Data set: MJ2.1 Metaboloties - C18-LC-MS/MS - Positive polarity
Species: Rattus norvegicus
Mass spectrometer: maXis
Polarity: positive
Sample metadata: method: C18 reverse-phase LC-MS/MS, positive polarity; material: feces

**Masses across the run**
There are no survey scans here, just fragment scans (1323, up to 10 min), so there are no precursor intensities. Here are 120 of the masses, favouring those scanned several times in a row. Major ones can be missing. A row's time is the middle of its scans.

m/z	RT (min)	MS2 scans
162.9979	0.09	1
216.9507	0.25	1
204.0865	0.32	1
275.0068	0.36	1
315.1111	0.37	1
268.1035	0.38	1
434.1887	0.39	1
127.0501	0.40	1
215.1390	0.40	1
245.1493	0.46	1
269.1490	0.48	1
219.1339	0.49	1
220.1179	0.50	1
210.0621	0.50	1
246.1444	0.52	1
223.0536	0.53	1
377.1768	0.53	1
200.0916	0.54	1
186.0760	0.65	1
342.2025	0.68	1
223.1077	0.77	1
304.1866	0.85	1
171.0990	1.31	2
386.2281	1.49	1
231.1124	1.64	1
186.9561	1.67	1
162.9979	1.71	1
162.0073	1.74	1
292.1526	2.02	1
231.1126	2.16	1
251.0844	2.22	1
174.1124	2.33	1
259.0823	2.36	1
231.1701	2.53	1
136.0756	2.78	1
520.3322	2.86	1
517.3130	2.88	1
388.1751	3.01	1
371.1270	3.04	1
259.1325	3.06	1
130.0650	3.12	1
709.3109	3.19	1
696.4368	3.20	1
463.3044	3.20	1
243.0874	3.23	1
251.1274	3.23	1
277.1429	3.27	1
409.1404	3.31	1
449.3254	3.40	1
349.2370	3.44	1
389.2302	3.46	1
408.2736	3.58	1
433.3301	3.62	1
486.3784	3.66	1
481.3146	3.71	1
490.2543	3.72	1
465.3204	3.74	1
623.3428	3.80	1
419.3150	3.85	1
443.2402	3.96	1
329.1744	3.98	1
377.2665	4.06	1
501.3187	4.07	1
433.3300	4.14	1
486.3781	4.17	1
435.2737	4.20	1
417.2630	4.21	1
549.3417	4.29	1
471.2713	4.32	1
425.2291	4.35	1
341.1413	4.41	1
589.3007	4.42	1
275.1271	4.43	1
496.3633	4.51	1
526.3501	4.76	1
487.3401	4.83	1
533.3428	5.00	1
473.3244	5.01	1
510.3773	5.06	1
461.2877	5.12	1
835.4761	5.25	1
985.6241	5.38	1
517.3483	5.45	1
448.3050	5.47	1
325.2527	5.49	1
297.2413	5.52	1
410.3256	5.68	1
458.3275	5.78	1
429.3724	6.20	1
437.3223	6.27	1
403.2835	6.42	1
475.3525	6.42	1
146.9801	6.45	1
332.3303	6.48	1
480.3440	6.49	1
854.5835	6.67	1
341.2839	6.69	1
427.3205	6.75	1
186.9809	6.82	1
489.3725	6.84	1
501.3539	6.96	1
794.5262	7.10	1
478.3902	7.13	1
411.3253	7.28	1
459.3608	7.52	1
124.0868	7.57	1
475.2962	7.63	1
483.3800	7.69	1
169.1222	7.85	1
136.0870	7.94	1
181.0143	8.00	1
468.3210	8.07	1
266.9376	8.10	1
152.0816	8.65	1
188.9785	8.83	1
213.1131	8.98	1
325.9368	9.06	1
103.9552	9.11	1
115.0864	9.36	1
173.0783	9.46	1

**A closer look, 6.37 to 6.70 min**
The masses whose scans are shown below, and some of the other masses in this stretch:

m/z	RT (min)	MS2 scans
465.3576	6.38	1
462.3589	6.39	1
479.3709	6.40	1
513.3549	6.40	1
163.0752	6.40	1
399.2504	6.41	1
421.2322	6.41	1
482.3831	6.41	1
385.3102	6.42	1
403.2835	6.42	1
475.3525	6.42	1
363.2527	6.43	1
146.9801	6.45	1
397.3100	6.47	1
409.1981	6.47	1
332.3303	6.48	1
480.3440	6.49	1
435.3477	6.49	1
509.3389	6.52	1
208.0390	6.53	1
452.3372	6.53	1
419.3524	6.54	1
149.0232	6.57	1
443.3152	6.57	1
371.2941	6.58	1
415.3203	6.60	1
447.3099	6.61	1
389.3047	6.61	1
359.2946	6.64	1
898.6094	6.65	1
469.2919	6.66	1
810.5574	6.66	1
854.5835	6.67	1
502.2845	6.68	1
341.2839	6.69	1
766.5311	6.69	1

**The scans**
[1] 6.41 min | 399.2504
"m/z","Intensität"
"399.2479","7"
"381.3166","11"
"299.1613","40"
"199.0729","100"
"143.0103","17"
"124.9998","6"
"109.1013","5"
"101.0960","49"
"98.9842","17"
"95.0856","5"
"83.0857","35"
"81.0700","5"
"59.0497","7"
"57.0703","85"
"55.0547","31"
Best structure, with high confidence: Tri(butoxyethyl)phosphate, CCCCOCCOP(=O)(OCCOCCCC)OCCOCCCC (C18H39O7P, [M+H]+). Estimated probability 0.96. Likely class: Organic phosphoric acids and derivatives.
Candidates for C18H39O7P [M+H]+, with the chance of each:
0.96 Tri(butoxyethyl)phosphate, CCCCOCCOP(=O)(OCCOCCCC)OCCOCCCC
0.04 none of these

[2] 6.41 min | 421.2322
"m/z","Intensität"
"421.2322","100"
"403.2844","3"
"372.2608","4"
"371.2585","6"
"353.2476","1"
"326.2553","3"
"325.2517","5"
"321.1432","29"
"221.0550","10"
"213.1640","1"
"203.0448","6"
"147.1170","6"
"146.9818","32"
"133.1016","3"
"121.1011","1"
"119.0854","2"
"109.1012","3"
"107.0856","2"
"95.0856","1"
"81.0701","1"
Appears at about the same time as scan 1, and together they fit one molecule, C18H39O7P, as [M+H]+ there and [M+Na]+ here. So this ion is probably C18H39NaO7P+.
Candidates for C18H39O7P [M+Na]+, with the chance of each:
0.16 Tri(butoxyethyl)phosphate, CCCCOCCOP(=O)(OCCOCCCC)OCCOCCCC
0.84 none of these

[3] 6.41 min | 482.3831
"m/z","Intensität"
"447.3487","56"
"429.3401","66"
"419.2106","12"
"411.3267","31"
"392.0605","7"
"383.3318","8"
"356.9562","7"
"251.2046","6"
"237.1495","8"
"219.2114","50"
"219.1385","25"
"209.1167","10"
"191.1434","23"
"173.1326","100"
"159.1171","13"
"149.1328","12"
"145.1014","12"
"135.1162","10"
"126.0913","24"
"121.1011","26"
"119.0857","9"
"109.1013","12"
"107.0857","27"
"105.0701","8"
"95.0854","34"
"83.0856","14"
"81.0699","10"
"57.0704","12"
Best ion formula, uncertain: C28H52NO5+. Another ion of the same compound would help confirm this. Estimated probability 0.88.

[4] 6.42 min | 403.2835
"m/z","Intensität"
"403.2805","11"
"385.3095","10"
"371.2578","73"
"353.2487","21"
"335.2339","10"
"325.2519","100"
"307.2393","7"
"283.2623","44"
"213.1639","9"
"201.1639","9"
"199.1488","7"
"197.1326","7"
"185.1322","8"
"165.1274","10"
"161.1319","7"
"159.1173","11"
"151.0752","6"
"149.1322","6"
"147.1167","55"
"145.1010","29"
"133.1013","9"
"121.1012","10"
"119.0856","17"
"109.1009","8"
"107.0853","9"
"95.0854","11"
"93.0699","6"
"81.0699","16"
Fragments: 371.2578 C24H35O3+, 325.2519 C23H33O+, 147.1167 C11H15+. C25H39O4+; most likely C25H38O4 as [M+H]+. No structure assigned. Estimated probability 0.94. Likely class: Steroids and steroid derivatives.
Candidates for C25H38O4 [M+H]+, with the chance of each:
0.40 COC(=O)CCC(C)C1CCC2C3CCC4CC(=O)CCC4(C)C3CC(=O)C12C
0.04 COC(=O)CCC(C)C1CCC2C3C(=O)CC4CCCCC4(C)C3CC(=O)C12C
0.03 5beta-Cholanic acid 3,7-dione methyl ester, COC(=O)CCC(C)C1CCC2C3C(=O)CC4CC(=O)CCC4(C)C3CCC12C
0.53 none of these

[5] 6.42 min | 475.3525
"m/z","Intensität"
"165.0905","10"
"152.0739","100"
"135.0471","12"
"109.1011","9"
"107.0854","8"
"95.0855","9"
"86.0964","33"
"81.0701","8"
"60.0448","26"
Small ions: 109.1011 C8H13+, 95.0855 C7H11+, 86.0964 C5H12N+, 81.0701 C6H9+, 60.0448 C2H6NO+.

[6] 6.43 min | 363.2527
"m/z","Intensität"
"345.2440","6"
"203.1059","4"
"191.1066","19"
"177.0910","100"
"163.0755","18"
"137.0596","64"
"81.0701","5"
Fragments: 191.1066 C12H15O2+, 177.0910 C11H13O2+, 163.0755 C10H11O2+, 137.0596 C8H9O2+. The ion is C22H35O4+. Estimated probability 1.00.

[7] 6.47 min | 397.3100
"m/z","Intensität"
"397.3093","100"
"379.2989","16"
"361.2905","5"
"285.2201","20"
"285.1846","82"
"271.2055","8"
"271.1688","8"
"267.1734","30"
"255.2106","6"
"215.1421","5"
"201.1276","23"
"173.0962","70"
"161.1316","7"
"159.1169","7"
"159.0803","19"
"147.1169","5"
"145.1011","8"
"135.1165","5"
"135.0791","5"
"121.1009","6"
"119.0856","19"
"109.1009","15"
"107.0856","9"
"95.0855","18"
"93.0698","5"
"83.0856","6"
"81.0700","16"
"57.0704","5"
The ion is C27H41O2+. Estimated probability 1.00. Likely class: Steroids and steroid derivatives.

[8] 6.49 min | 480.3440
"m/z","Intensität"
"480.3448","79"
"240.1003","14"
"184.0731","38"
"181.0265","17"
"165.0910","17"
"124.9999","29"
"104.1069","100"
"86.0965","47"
The ion is C24H51NO6P+. Estimated probability 1.00. Likely class: Glycerophospholipids.

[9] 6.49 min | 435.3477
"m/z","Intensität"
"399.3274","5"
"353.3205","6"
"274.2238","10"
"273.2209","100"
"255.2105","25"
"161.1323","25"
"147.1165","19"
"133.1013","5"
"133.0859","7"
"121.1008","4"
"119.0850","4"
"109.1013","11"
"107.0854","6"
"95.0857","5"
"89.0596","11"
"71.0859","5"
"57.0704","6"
Best ion formula, uncertain: C27H47O4+. Another ion of the same compound would help confirm this. Estimated probability 0.76.

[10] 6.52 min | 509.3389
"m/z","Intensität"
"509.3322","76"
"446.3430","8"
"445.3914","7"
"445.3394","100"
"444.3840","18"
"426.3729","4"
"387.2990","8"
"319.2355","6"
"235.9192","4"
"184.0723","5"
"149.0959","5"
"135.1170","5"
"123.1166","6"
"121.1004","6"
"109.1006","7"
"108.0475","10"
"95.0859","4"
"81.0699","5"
Small ions: 123.1166 C9H15+, 109.1006 C8H13+, 81.0699 C6H9+.

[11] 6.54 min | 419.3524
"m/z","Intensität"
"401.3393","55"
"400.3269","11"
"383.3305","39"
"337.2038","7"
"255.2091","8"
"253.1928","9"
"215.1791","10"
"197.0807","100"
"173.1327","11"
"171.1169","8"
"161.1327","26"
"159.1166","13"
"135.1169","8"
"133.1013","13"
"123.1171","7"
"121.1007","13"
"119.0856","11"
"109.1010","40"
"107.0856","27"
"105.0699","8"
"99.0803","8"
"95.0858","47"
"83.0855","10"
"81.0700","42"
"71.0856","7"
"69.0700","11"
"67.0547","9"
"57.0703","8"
C27H47O3+; most likely C27H46O3 as [M+H]+. No structure assigned. Estimated probability 0.74.
Candidates for C27H46O3 [M+H]+, with the chance of each:
0.23 cholest-5-ene-3beta,7alpha,26-triol, CC(CO)CCCC(C)C1CCC2C3C(O)C=C4CC(O)CCC4(C)C3CCC12C
0.13 24S,25-dihydroxycholesterol, CC(CCC(O)C(C)(C)O)C1CCC2C3CC=C4CC(O)CCC4(C)C3CCC12C
0.11 20,22-dihydroxycholesterol, CC(C)CCC(O)C(C)(O)C1CCC2C3CC=C4CC(O)CCC4(C)C3CCC21C
0.04 CC(CCCC(C)(C)O)C1CCC2C(=CC=C3CC(O)C(C)C(O)C3)CCCC21C
0.03 Secosterol-B, CC(C)CCCC(C)C1CCC2C3C(CCC12C)C1(C)CCC(O)CC1(O)C3C=O
0.46 none of these

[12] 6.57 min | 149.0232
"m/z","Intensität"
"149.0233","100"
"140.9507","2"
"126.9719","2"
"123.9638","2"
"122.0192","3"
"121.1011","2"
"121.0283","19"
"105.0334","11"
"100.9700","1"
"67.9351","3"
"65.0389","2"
The ion is C8H5O3+. Estimated probability 0.99.

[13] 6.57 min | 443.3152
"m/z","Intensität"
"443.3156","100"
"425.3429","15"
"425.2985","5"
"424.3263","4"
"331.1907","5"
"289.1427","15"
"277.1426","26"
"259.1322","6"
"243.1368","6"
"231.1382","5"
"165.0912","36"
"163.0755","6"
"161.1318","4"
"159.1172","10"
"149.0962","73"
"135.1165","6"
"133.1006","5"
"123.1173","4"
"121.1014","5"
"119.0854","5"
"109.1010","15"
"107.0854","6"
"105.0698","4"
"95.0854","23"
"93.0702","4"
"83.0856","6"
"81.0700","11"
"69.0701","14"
Assigned ions: 277.1426 C16H21O4+, 165.0912 C10H13O2+, 149.0962 C10H13O+. The ion is C28H43O4+. Estimated probability 0.95.

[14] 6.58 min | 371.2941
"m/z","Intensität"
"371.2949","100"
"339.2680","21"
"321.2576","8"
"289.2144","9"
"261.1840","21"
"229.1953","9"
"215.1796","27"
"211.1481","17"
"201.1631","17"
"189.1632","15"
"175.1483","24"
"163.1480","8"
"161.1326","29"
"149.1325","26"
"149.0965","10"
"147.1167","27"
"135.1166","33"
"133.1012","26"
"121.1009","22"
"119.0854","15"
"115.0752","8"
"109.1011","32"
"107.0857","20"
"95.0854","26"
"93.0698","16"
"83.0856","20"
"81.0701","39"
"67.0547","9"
Assigned product ions: 215.1796 C16H23+, 161.1326 C12H17+, 147.1167 C11H15+, 135.1166 C10H15+, 109.1011 C8H13+, 81.0701 C6H9+. The ion is C25H39O2+. Estimated probability 1.00. Likely class: Steroids and steroid derivatives.

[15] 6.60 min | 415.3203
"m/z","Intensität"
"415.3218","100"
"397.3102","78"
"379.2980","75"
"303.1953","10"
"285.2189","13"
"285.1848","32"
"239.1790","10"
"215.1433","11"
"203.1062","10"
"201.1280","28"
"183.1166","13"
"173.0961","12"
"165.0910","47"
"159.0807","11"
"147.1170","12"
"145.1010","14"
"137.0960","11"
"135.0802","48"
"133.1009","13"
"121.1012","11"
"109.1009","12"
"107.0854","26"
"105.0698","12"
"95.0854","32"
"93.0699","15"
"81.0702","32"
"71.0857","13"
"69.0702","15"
The ion is C27H43O3+. Estimated probability 0.99. Likely class: Steroids and steroid derivatives.

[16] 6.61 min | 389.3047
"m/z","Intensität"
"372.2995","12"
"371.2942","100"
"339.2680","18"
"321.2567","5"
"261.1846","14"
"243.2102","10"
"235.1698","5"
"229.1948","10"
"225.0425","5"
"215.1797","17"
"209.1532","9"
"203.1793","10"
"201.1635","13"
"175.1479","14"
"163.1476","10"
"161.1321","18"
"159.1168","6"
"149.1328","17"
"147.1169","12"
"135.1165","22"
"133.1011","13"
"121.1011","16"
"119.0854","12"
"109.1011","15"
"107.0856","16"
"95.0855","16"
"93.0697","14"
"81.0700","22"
The ion is C25H41O3+. Estimated probability 1.00. Likely class: Steroids and steroid derivatives.
Candidates for C25H42O4 [M+H-H2O]+, with the chance of each:
0.23 Methyl Deoxycholate, COC(=O)CCC(C)C1CCC2C3CCC4CC(O)CCC4(C)C3CC(O)C12C
0.03 COC1CCC2(C)C(CCC3C2CC(O)C2(C)C(C(C)CCC(=O)O)CCC32)C1
0.74 none of these

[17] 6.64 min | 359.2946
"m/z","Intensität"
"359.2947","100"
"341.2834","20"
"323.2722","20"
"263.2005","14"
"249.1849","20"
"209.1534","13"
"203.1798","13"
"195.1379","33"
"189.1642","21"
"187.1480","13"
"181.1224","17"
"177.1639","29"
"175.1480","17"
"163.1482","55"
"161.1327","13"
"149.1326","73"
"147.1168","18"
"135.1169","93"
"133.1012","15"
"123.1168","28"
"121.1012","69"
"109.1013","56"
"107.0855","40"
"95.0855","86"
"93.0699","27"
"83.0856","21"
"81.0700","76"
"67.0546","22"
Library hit: Lithocholic acid; C24H40O3; [M+H-H2O]+; CC(CCC(=O)O)C1CCC2C3CCC4CC(O)CCC4(C)C3CCC12C. Class: Lipids and lipid-like molecules / Steroids and steroid derivatives.

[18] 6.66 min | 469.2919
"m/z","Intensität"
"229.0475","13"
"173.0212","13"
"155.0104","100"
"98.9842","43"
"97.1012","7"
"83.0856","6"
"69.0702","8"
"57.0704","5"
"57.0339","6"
[M+H]+ of LPG O-16:1, C22H45O8P. Estimated probability 0.93.

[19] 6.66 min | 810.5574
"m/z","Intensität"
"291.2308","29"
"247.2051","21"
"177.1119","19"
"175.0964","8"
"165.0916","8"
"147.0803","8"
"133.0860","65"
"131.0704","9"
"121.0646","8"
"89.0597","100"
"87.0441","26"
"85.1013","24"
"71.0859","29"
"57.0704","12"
C41H80NO14+; most likely C41H76O14 as [M+NH4]+. No structure assigned. Estimated probability 0.93. Likely class: Phenol ethers.
Candidates for C41H76O14 [M+NH4]+, with the chance of each:
0.46 CCCCCCCCCc1ccc(OCCOCCOCCOCCOCCOCCOCCOCCOCCOCCOCCOCCOCCO)cc1
0.07 CCCCCCC(C)(C)c1ccc(OCCOCCOCCOCCOCCOCCOCCOCCOCCOCCOCCOCCOCCO)cc1
0.05 CCC(C)CCC(CC)c1ccc(OCCOCCOCCOCCOCCOCCOCCOCCOCCOCCOCCOCCOCCO)cc1
0.04 CCCCCC(C)(CC)c1ccc(OCCOCCOCCOCCOCCOCCOCCOCCOCCOCCOCCOCCOCCO)cc1
0.38 none of these

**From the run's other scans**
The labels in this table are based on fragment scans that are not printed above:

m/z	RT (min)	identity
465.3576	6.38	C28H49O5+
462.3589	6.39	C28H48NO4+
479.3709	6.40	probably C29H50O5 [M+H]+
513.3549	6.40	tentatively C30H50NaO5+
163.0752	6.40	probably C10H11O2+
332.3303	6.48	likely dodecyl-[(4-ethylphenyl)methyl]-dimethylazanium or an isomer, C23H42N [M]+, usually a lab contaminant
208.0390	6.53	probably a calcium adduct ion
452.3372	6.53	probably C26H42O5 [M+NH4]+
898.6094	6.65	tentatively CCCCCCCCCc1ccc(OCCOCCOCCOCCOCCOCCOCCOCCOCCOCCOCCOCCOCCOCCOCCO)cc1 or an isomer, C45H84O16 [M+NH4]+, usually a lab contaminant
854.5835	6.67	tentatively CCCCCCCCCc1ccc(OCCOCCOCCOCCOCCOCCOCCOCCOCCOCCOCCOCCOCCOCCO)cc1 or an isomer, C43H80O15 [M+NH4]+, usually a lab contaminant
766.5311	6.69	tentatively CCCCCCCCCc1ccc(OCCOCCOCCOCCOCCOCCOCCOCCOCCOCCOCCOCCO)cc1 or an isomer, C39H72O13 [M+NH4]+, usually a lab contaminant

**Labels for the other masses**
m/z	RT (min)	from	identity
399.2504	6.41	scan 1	Tri(butoxyethyl)phosphate, C18H39O7P [M+H]+, usually a lab contaminant
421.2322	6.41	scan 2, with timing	probably [M+Na]+ of the molecule that gives 399.2504 (Tri(butoxyethyl)phosphate), usually a lab contaminant
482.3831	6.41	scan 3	tentatively C28H52NO5+
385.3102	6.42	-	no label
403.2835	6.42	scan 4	probably C25H38O4 [M+H]+
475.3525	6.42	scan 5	no label
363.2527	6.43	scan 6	C22H35O4+
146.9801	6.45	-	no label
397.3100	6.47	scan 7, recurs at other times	C27H41O2+ (perhaps background, or a peak's tail)
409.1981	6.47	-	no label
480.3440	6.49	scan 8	C24H51NO6P+
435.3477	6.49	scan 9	tentatively C27H47O4+
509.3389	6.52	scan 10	no label
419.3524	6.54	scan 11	probably C27H46O3 [M+H]+
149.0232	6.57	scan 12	C8H5O3+
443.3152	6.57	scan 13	C28H43O4+
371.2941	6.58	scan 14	C25H39O2+
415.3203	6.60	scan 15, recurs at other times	C27H43O3+ (perhaps background, or a peak's tail)
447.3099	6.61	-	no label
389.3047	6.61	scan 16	C25H41O3+
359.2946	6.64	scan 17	putatively Lithocholic acid, C24H40O3 [M+H-H2O]+
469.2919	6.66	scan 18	LPG O-16:1, C22H45O8P [M+H]+
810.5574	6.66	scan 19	probably C41H76O14 [M+NH4]+
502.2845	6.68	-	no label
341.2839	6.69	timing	probably [M+H-2H2O]+ of the molecule that gives 359.2946 (putatively Lithocholic acid)

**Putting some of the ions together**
- At 6.41 min, 2 masses probably come from one molecule, Tri(butoxyethyl)phosphate (C18H39O7P), usually a lab contaminant: 399.2504 [M+H]+ and 421.2322 [M+Na]+.
- At 6.64 min, 2 masses probably come from one molecule, putatively Lithocholic acid (C24H40O3): 359.2946 [M+H-H2O]+ and 341.2839 [M+H-2H2O]+.